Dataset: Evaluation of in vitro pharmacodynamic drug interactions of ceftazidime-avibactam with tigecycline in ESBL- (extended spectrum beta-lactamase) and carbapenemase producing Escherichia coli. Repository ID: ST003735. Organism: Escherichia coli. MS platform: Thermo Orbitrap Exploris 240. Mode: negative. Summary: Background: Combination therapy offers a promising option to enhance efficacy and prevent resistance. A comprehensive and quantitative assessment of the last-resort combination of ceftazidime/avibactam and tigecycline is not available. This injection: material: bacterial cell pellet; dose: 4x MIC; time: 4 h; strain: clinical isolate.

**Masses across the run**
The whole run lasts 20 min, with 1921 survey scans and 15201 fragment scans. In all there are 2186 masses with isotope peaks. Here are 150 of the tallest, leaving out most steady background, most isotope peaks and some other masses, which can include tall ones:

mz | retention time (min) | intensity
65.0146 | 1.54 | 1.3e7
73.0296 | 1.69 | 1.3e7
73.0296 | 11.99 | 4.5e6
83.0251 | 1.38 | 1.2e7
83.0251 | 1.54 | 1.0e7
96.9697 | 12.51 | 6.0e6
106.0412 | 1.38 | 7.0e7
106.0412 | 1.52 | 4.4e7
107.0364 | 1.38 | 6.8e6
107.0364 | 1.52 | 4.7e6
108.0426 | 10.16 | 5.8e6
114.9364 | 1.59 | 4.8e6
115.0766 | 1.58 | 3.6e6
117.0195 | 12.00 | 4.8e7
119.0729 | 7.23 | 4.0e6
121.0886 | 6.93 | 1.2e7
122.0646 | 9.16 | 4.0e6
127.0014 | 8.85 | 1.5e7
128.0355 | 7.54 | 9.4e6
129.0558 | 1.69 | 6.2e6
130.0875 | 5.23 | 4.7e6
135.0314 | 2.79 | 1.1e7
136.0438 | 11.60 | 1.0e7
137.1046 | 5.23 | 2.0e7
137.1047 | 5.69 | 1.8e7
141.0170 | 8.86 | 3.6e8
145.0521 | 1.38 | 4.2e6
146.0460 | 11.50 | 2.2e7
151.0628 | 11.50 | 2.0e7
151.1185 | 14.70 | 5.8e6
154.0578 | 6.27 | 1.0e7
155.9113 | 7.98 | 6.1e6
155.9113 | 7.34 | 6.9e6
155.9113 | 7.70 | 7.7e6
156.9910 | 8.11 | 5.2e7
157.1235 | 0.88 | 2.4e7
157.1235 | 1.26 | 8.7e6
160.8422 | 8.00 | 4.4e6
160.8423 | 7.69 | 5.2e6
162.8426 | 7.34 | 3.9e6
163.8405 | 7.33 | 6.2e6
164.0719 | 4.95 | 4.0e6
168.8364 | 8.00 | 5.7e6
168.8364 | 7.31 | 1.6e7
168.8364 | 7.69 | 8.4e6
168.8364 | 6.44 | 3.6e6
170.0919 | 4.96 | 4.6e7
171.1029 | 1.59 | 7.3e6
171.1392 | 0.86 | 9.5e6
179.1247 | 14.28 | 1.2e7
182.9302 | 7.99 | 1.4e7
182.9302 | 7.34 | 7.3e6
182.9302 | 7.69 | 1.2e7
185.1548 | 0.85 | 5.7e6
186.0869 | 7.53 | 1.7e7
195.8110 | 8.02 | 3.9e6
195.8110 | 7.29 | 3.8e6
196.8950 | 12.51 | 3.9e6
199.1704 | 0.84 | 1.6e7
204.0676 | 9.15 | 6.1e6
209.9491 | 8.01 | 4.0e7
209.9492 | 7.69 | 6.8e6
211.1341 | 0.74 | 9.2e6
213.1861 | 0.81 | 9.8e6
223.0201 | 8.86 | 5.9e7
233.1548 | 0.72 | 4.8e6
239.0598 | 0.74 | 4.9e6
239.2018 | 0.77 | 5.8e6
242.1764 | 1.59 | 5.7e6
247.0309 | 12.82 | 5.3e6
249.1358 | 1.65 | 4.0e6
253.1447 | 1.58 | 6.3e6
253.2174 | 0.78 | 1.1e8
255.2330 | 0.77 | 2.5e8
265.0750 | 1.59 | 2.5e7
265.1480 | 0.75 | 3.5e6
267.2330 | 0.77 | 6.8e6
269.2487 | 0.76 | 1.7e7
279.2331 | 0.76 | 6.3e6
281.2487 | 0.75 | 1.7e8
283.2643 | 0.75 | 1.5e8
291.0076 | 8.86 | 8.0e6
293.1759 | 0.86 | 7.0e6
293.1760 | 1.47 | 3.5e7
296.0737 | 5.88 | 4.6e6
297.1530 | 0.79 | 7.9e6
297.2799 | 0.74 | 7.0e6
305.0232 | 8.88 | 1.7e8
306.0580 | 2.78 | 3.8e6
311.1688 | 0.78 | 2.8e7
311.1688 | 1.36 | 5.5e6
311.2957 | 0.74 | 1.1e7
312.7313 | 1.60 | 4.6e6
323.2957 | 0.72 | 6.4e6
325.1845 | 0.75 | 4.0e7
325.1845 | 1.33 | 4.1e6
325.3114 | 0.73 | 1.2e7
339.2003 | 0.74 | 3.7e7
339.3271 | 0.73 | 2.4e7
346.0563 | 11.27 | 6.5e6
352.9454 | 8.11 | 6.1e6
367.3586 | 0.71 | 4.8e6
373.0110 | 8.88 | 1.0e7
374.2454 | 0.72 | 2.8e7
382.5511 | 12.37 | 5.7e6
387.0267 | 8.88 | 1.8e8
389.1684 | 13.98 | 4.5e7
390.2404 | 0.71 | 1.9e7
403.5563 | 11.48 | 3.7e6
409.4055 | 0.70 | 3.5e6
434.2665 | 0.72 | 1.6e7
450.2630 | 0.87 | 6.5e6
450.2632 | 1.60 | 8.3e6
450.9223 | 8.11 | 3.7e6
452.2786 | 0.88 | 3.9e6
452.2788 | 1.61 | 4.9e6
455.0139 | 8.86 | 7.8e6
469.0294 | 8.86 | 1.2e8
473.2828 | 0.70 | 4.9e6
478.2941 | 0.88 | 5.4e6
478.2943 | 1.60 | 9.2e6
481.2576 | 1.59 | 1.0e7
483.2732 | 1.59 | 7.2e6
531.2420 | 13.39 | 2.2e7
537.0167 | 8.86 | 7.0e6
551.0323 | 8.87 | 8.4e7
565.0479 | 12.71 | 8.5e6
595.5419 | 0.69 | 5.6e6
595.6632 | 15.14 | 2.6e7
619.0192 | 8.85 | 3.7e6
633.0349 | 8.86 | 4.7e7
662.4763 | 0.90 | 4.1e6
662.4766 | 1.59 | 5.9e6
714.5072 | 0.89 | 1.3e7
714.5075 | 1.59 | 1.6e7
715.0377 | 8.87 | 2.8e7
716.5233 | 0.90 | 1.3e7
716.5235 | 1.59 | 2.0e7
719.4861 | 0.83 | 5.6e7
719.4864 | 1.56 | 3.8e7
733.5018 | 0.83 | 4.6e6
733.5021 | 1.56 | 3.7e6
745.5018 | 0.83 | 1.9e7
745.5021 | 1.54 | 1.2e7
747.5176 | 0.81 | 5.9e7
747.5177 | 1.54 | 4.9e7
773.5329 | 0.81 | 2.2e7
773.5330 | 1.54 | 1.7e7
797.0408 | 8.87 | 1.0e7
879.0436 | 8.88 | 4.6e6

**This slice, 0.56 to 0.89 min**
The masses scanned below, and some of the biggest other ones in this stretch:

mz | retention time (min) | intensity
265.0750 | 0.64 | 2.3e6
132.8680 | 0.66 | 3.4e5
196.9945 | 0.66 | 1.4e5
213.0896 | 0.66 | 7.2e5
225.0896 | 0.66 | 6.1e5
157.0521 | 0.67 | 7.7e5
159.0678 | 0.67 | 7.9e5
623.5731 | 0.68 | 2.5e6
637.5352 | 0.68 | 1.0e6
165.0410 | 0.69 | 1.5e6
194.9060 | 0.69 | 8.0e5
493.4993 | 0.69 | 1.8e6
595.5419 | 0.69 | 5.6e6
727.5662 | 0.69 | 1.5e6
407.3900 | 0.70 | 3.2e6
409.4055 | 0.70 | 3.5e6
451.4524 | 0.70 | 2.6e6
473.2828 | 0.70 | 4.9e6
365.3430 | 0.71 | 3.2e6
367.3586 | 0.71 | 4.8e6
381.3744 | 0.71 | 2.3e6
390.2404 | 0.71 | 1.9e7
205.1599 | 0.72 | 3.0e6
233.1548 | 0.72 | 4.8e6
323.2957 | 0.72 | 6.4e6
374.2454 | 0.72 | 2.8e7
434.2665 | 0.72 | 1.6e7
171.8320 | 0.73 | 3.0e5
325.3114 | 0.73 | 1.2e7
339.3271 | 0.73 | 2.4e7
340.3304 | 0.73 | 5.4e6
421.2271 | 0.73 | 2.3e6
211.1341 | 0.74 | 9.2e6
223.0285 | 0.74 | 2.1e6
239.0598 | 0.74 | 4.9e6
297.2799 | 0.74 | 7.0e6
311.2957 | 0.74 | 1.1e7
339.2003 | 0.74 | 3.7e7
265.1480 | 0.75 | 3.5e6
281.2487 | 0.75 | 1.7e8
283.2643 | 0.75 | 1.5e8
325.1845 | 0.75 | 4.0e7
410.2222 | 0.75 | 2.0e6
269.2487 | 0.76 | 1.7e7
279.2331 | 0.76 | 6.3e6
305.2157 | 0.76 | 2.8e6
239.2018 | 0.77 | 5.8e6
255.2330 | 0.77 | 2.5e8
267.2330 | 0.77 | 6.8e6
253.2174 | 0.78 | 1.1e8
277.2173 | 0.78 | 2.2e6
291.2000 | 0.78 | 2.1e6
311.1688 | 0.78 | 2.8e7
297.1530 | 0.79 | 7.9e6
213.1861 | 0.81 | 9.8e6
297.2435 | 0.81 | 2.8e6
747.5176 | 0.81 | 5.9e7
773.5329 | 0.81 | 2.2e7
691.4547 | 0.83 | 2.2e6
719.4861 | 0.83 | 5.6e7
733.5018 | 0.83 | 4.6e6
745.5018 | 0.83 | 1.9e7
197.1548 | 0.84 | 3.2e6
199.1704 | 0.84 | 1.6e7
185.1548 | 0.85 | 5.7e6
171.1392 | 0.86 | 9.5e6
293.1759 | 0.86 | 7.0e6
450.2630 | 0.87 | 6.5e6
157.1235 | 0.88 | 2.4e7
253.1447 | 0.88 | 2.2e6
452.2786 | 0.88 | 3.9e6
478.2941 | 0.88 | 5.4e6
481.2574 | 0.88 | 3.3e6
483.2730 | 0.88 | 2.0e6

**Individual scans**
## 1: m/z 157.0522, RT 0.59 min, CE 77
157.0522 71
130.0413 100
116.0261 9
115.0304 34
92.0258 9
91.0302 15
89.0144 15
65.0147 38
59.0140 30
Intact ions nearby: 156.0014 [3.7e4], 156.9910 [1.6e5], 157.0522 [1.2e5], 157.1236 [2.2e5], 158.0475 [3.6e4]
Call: Likely formula C8H6N4 ([M-H]-, ion C8H5N4-). Confidence 0.85. The spectrum may be mixed.
Assigned peaks:
- 157.0522 = precursor
- 130.0413 = C7H4N3- (HCN lost)
- 92.0258 = C4H2N3- (C4H3N lost)
- 91.0302 = C5H3N2- (C3H2N2 lost)
- 65.0147 = C3HN2- (C5H4N2 lost)

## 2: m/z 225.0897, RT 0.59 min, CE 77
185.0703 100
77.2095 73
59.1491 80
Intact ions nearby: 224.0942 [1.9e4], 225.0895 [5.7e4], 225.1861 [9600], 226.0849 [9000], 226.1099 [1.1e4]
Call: Ion formula C11H9N6-; adduct and structure open. This scan alone may not settle the call. Some main peaks are unassigned, so the spectrum may be mixed.

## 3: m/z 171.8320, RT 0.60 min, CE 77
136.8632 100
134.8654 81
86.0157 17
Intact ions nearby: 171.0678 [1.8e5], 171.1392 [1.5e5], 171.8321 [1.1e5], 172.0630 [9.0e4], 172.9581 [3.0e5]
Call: Reads as inorganic or metal-containing ion. This scan alone may not settle the call. Confidence 0.78. The spectrum may be mixed.

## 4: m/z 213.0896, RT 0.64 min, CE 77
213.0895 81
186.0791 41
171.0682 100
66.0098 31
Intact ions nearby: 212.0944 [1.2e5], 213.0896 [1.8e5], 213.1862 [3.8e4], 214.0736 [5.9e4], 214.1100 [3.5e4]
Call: Likely formula C10H10N6 ([M-H]-, ion C10H9N6-). Confidence 0.71.
Assigned peaks:
- 213.0895 = precursor
- 186.0791 = C9H8N5- (HCN lost)
- 171.0682 = C9H7N4- (CH2N2 lost)

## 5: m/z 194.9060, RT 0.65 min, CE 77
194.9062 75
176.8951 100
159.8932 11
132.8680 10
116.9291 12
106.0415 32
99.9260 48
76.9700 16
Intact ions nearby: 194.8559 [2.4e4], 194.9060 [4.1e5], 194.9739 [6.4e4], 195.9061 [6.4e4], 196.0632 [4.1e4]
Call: Reads as inorganic or metal-containing ion. Confidence 0.80.

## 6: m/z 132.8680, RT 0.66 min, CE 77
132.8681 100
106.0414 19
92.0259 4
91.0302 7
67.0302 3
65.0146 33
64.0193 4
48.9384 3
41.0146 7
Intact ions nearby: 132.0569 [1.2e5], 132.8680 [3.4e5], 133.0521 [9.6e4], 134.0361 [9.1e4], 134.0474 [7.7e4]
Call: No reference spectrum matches. No formula scored well.

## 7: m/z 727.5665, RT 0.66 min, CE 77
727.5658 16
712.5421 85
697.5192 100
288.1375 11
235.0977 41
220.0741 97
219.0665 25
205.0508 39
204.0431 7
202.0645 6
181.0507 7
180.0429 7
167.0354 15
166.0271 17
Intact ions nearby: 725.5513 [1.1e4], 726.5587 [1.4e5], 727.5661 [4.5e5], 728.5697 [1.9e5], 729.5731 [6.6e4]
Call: Tentative composition C49H75O4-. Confidence 0.54.
Ranked candidates for C49H76O4 [M-H]-:
- ubiquinol-8, COc1c(O)c(C)c(CC=C(C)CCC=C(C)CCC=C(C)CCC=C(C)CCC=C(C)CCC=C(C)CCC=C(C)CCC=C(C)C)c(O)c1OC: 0.43
- other: 0.57
Assigned peaks:
- 727.5658 = precursor
- 697.5192 = C47H69O4- (C2H6 lost)
- 288.1375 = C17H20O4-•
- 235.0977 = C13H15O4-
- 220.0741 = C12H12O4-•
- 219.0665 = C12H11O4-
- 205.0508 = C11H9O4-
- 181.0507 = C9H9O4-
- 167.0354 = C8H7O4-
- 166.0271 = C8H6O4-•

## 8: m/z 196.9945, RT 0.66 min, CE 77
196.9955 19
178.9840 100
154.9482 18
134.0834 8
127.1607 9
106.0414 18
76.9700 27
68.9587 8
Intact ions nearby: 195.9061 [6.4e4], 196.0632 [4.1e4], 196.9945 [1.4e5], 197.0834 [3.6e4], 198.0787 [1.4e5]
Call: Reads as inorganic or metal-containing ion. This scan alone may not settle the call. Confidence 0.78.

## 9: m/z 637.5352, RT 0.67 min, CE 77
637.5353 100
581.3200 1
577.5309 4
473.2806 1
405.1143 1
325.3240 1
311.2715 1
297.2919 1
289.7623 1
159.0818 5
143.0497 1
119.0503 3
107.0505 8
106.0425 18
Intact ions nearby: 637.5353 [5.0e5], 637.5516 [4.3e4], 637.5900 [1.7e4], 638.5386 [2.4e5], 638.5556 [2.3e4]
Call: Likely 2-octaprenylphenol, CC(C)=CCCC(C)=CCCC(C)=CCCC(C)=CCCC(C)=CCCC(C)=CCCC(C)=CCCC(C)=CCc1ccccc1O (C46H70O, [M-H]-). Confidence 0.70. Likely class: Prenol lipids.
Ranked candidates for C46H70O [M-H]-:
- 2-octaprenylphenol, CC(C)=CCCC(C)=CCCC(C)=CCCC(C)=CCCC(C)=CCCC(C)=CCCC(C)=CCCC(C)=CCc1ccccc1O: 0.70
- other: 0.30
Assigned peaks:
- 637.5353 = precursor
- 159.0818 = C11H11O-
- 143.0497 = C10H7O-
- 119.0503 = C8H7O-
- 107.0505 = C7H7O-
- 106.0425 = C7H6O-•

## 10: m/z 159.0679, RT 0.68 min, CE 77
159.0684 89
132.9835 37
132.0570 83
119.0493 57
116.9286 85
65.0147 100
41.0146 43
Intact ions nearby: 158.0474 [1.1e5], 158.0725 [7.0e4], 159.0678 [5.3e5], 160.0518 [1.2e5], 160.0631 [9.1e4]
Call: Likely formula C8H8N4 ([M-H]-, ion C8H7N4-). This scan alone may not settle the call. Confidence 0.72.
Assigned peaks:
- 159.0684 = precursor
- 132.0570 = C7H6N3- (HCN lost)
- 119.0493 = C6H5N3-•
- 65.0147 = C3HN2- (C5H6N2 lost)

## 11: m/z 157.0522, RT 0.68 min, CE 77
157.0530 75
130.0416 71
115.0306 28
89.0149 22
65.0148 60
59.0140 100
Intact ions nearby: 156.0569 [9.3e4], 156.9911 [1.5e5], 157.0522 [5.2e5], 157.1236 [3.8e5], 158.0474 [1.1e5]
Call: Likely formula C8H6N4 ([M-H]-, ion C8H5N4-). Confidence 0.93. The spectrum may be mixed.
Ranked candidates for C8H6N4 [M-H]-:
- [3-(cyanoamino)phenyl]cyanamide, N#CNc1cccc(NC#N)c1: 0.05
- [2-(cyanoamino)phenyl]cyanamide, N#CNc1ccccc1NC#N: 0.05
- quinoxaline-2,3-diimine, N=C1N=c2ccccc2=NC1=N: 0.05
- [4-(cyanoamino)phenyl]cyanamide, N#CNc1ccc(NC#N)cc1: 0.04
- other: 0.81
Assigned peaks:
- 157.0530 = precursor
- 130.0416 = C7H4N3- (HCN lost)
- 65.0148 = C3HN2- (C5H4N2 lost)

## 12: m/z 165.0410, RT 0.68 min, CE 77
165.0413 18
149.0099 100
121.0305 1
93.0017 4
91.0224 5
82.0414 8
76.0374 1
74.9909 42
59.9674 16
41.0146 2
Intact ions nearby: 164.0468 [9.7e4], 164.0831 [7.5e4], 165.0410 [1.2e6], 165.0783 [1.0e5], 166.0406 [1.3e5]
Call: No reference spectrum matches. Tentative formulas, best first: C6H13OS2- 0.41.

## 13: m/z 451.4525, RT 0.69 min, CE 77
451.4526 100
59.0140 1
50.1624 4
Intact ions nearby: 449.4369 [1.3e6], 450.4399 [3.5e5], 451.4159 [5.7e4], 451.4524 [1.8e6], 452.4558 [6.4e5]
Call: Ion formula C30H59O2-; adduct and structure open. This scan alone may not settle the call.

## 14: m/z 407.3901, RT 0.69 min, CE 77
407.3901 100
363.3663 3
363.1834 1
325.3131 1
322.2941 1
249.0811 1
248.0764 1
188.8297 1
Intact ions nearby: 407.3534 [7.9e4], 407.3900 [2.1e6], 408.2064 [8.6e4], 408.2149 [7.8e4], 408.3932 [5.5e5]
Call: Tentative composition C27H51O2-. This scan alone may not settle the call.

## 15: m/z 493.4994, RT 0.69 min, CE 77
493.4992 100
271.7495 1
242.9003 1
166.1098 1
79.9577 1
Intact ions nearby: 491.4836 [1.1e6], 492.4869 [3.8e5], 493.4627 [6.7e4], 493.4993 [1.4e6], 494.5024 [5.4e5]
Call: Tentative composition C33H65O2-.

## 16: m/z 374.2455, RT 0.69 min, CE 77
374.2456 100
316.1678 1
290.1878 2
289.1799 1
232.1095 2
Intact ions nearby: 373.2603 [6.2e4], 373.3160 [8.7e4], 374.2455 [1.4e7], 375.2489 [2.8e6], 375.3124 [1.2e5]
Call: [M-H]- of C21H33N3O3; best candidate, uncertain: CC(C)(C)C(=O)Nc1cc(NC(=O)C(C)(C)C)cc(NC(=O)C(C)(C)C)c1. Confidence 0.55.
Ranked candidates for C21H33N3O3 [M-H]-:
- CC(C)(C)C(=O)Nc1cc(NC(=O)C(C)(C)C)cc(NC(=O)C(C)(C)C)c1: 0.55
- other: 0.45
Assigned peaks:
- 374.2456 = precursor
- 316.1678 = C17H22N3O3- (C4H10 lost)
- 290.1878 = C16H24N3O2- (C5H8O lost)
- 289.1799 = C16H23N3O2-•
- 232.1095 = C12H14N3O2-

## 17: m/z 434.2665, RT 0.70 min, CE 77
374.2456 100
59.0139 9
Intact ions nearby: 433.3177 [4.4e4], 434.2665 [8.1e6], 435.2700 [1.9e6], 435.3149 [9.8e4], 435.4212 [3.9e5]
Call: Comes out with scan 16, and together they fit one molecule, C21H33N3O3, as [M-H]- there and [M+CH3COO]- here. That would make the ion C23H36N3O5-.
Ranked candidates for C21H33N3O3 [M+CH3COO]-:
- CC(C)(C)C(=O)Nc1cc(NC(=O)C(C)(C)C)cc(NC(=O)C(C)(C)C)c1: 0.49
- N-[3,5-bis(3-methylbutanoylamino)phenyl]-3-methylbutanamide, CC(C)CC(=O)Nc1cc(NC(=O)CC(C)C)cc(NC(=O)CC(C)C)c1: 0.04
- other: 0.47
Assigned peaks:
- 374.2456 = C21H32N3O3- (C2H4O2 lost)
- 59.0139 = C2H3O2-

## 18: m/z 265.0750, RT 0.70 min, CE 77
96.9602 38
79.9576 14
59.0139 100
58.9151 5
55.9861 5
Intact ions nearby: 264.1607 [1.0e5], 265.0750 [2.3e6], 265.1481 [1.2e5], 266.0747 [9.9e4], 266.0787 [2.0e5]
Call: Tentative composition C10H17O6S-. This scan alone may not settle the call. Confidence 0.83.
Assigned peaks:
- 96.9602 = HO4S-
- 59.0139 = C2H3O2-

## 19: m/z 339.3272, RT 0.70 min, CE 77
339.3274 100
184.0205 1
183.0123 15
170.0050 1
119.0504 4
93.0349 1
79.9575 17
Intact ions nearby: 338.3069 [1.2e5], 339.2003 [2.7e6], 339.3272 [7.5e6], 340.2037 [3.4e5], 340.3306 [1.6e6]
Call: Tentative composition C22H43O2-.

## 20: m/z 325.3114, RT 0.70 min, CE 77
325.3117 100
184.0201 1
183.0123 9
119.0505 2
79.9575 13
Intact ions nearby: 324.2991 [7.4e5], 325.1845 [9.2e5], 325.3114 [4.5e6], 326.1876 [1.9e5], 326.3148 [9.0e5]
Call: Tentative composition C21H41O2-.

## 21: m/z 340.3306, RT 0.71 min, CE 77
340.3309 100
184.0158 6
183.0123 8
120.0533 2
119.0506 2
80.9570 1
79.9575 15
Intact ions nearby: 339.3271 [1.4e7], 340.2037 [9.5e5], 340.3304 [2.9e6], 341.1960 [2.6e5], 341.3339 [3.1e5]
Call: Tentative composition C22H43O2-. The selected precursor is its M+1 isotope peak.

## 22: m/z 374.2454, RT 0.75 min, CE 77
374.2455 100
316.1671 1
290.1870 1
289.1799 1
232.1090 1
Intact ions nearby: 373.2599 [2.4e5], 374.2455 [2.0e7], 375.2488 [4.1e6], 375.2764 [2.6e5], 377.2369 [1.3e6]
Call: [M-H]- of C21H33N3O3; best candidate, uncertain: CC(C)(C)C(=O)Nc1cc(NC(=O)C(C)(C)C)cc(NC(=O)C(C)(C)C)c1. Confidence 0.55. Likely class: Benzene and substituted derivatives.
Ranked candidates for C21H33N3O3 [M-H]-:
- CC(C)(C)C(=O)Nc1cc(NC(=O)C(C)(C)C)cc(NC(=O)C(C)(C)C)c1: 0.55
- other: 0.45
Assigned peaks:
- 374.2455 = precursor
- 316.1671 = C17H22N3O3- (C4H10 lost)
- 290.1870 = C16H24N3O2- (C5H8O lost)
- 289.1799 = C16H23N3O2-•
- 232.1090 = C12H14N3O2-

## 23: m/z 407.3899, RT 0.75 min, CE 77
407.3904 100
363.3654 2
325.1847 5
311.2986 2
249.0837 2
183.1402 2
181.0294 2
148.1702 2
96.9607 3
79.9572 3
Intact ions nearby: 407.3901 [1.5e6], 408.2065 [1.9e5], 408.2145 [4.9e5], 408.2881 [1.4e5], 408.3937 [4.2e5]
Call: Tentative composition C27H51O2-.

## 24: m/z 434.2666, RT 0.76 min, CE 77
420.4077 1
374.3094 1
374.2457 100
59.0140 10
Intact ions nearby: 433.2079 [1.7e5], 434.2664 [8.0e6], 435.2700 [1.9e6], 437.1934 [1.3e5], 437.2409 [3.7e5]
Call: Elutes with scan 16, and together they fit one molecule, C21H33N3O3, as [M-H]- there and [M+CH3COO]- here. So this ion is probably C23H36N3O5-.
Assigned peaks:
- 374.2457 = C21H32N3O3- (C2H4O2 lost)
- 59.0140 = C2H3O2-

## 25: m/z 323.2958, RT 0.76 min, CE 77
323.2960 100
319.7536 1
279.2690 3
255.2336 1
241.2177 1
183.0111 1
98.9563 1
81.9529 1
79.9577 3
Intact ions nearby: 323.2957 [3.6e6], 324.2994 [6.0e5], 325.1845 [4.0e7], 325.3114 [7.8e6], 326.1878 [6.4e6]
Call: Likely formula C21H40O2 ([M-H]-, ion C21H39O2-).

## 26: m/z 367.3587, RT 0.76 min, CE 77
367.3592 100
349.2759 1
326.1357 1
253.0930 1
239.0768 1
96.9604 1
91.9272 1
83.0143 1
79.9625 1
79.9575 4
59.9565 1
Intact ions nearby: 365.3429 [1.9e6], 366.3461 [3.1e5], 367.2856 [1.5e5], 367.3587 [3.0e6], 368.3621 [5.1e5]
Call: Tentative composition C24H47O2-. This scan alone may not settle the call.

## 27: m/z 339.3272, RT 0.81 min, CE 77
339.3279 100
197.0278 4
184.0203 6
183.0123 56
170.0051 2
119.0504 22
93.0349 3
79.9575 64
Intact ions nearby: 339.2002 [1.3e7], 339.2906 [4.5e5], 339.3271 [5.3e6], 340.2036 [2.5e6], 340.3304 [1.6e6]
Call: Tentative composition C22H43O2-. The spectrum may be mixed.

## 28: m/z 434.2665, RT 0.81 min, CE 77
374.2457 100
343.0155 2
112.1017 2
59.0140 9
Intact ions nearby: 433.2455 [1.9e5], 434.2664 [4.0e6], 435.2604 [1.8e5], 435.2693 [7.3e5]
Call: Appears at about the same time as scan 16, and together they fit one molecule, C21H33N3O3, as [M-H]- there and [M+CH3COO]- here. So this ion is probably C23H36N3O5-.
Assigned peaks:
- 374.2457 = C21H32N3O3- (C2H4O2 lost)
- 59.0140 = C2H3O2-

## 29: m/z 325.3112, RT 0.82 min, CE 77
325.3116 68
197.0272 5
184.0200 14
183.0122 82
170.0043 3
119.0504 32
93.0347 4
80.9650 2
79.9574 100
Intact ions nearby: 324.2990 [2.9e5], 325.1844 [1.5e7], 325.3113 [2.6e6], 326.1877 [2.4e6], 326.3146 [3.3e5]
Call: Tentative composition C21H41O2-. The spectrum may be mixed.

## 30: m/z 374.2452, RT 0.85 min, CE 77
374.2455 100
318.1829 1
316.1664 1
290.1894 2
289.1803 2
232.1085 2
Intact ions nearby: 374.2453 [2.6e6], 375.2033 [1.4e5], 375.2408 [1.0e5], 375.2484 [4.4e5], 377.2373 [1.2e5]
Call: [M-H]- of C21H33N3O3; best candidate, uncertain: CC(C)(C)C(=O)Nc1cc(NC(=O)C(C)(C)C)cc(NC(=O)C(C)(C)C)c1. Confidence 0.55. Likely class: Benzene and substituted derivatives.
Ranked candidates for C21H33N3O3 [M-H]-:
- CC(C)(C)C(=O)Nc1cc(NC(=O)C(C)(C)C)cc(NC(=O)C(C)(C)C)c1: 0.55
- other: 0.45
Assigned peaks:
- 374.2455 = precursor
- 318.1829 = C17H24N3O3- (C4H8 lost)
- 316.1664 = C17H22N3O3- (C4H10 lost)
- 290.1894 = C18H26O3-•
- 289.1803 = C18H25O3- (C3H7N3 lost)
- 232.1085 = C12H14N3O2-

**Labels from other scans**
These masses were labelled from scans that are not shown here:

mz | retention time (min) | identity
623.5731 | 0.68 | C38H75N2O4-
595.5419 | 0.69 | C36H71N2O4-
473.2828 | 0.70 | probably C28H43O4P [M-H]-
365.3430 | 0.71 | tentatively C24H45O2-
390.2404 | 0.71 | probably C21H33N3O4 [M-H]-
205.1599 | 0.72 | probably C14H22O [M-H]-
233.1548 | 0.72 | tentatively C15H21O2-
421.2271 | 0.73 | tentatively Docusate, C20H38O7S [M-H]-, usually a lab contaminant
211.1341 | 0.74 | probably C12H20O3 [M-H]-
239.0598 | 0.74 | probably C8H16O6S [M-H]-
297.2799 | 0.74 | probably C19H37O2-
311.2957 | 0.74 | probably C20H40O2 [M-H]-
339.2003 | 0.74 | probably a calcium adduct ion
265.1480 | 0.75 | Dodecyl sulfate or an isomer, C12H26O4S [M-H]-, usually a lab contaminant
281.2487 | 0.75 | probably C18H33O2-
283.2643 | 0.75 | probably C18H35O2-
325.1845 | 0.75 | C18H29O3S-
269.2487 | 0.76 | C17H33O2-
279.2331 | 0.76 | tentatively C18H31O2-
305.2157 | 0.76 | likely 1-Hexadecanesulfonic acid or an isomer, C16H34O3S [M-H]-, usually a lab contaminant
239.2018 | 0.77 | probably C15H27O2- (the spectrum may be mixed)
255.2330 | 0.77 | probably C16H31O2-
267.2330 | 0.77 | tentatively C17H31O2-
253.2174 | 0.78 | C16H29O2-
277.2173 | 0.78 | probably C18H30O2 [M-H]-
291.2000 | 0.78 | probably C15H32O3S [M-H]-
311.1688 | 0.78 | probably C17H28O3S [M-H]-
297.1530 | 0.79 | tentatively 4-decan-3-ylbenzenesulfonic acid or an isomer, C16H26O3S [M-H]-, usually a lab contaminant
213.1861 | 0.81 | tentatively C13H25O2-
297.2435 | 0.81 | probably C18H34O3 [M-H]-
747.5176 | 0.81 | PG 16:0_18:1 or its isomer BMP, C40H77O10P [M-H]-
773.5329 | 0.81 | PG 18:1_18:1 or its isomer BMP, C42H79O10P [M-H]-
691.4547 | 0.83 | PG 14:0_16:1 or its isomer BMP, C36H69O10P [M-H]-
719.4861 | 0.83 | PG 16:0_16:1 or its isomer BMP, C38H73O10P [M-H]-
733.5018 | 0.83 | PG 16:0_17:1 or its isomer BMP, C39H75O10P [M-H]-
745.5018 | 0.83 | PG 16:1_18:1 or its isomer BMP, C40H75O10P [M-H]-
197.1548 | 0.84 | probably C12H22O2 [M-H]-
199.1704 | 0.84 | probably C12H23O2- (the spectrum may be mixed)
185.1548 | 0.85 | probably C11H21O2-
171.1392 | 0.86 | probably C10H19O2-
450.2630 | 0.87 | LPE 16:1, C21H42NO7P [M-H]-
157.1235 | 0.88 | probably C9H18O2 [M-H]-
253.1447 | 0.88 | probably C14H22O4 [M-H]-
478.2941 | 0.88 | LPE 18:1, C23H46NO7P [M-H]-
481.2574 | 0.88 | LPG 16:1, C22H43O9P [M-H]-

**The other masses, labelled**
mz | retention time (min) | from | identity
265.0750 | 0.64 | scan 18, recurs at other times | tentatively C10H17O6S- (perhaps background, or a peak's tail)
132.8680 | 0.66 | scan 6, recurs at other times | unknown (perhaps background, or a peak's tail)
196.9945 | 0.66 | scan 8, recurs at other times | probably an inorganic or metal-containing ion (perhaps background, or a peak's tail)
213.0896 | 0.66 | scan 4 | probably C10H10N6 [M-H]-
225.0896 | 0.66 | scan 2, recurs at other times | probably C11H9N6- (the spectrum may be mixed) (perhaps background, or a peak's tail)
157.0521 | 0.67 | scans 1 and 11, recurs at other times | probably C8H6N4 [M-H]- (the spectrum may be mixed) (perhaps background, or a peak's tail)
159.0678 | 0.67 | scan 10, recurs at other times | probably C8H8N4 [M-H]- (perhaps background, or a peak's tail)
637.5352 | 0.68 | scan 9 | likely 2-octaprenylphenol, C46H70O [M-H]-
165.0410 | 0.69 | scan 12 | unknown
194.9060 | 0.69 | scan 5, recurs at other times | probably an inorganic or metal-containing ion (perhaps background, or a peak's tail)
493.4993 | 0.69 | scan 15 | tentatively C33H65O2-
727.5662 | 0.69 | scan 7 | tentatively C49H75O4-
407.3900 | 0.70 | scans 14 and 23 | tentatively C27H51O2-
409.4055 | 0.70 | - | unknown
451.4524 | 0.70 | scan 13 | probably C30H59O2-
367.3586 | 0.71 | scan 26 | tentatively C24H47O2-
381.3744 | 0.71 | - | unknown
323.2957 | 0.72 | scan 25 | probably C21H40O2 [M-H]-
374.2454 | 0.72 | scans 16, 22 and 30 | tentatively CC(C)(C)C(=O)Nc1cc(NC(=O)C(C)(C)C)cc(NC(=O)C(C)(C)C)c1, C21H33N3O3 [M-H]-, usually a lab contaminant
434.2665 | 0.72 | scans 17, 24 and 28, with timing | probably [M+CH3COO]- of the molecule that gives 374.2454 (C21H33N3O3), usually a lab contaminant
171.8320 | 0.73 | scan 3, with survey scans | probably an isotope peak of 169.8338
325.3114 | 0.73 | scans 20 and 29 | tentatively C21H41O2-
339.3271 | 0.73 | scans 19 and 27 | tentatively C22H43O2-
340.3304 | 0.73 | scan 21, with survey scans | probably an isotope peak of 339.3271
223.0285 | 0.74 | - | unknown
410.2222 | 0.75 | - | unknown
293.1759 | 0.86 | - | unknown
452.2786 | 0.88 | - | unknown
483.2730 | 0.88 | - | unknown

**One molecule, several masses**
- At 0.72 min, 2 masses probably come from one molecule, tentatively CC(C)(C)C(=O)Nc1cc(NC(=O)C(C)(C)C)cc(NC(=O)C(C)(C)C)c1 (C21H33N3O3), usually a lab contaminant: 374.2454 [M-H]- and 434.2665 [M+CH3COO]-.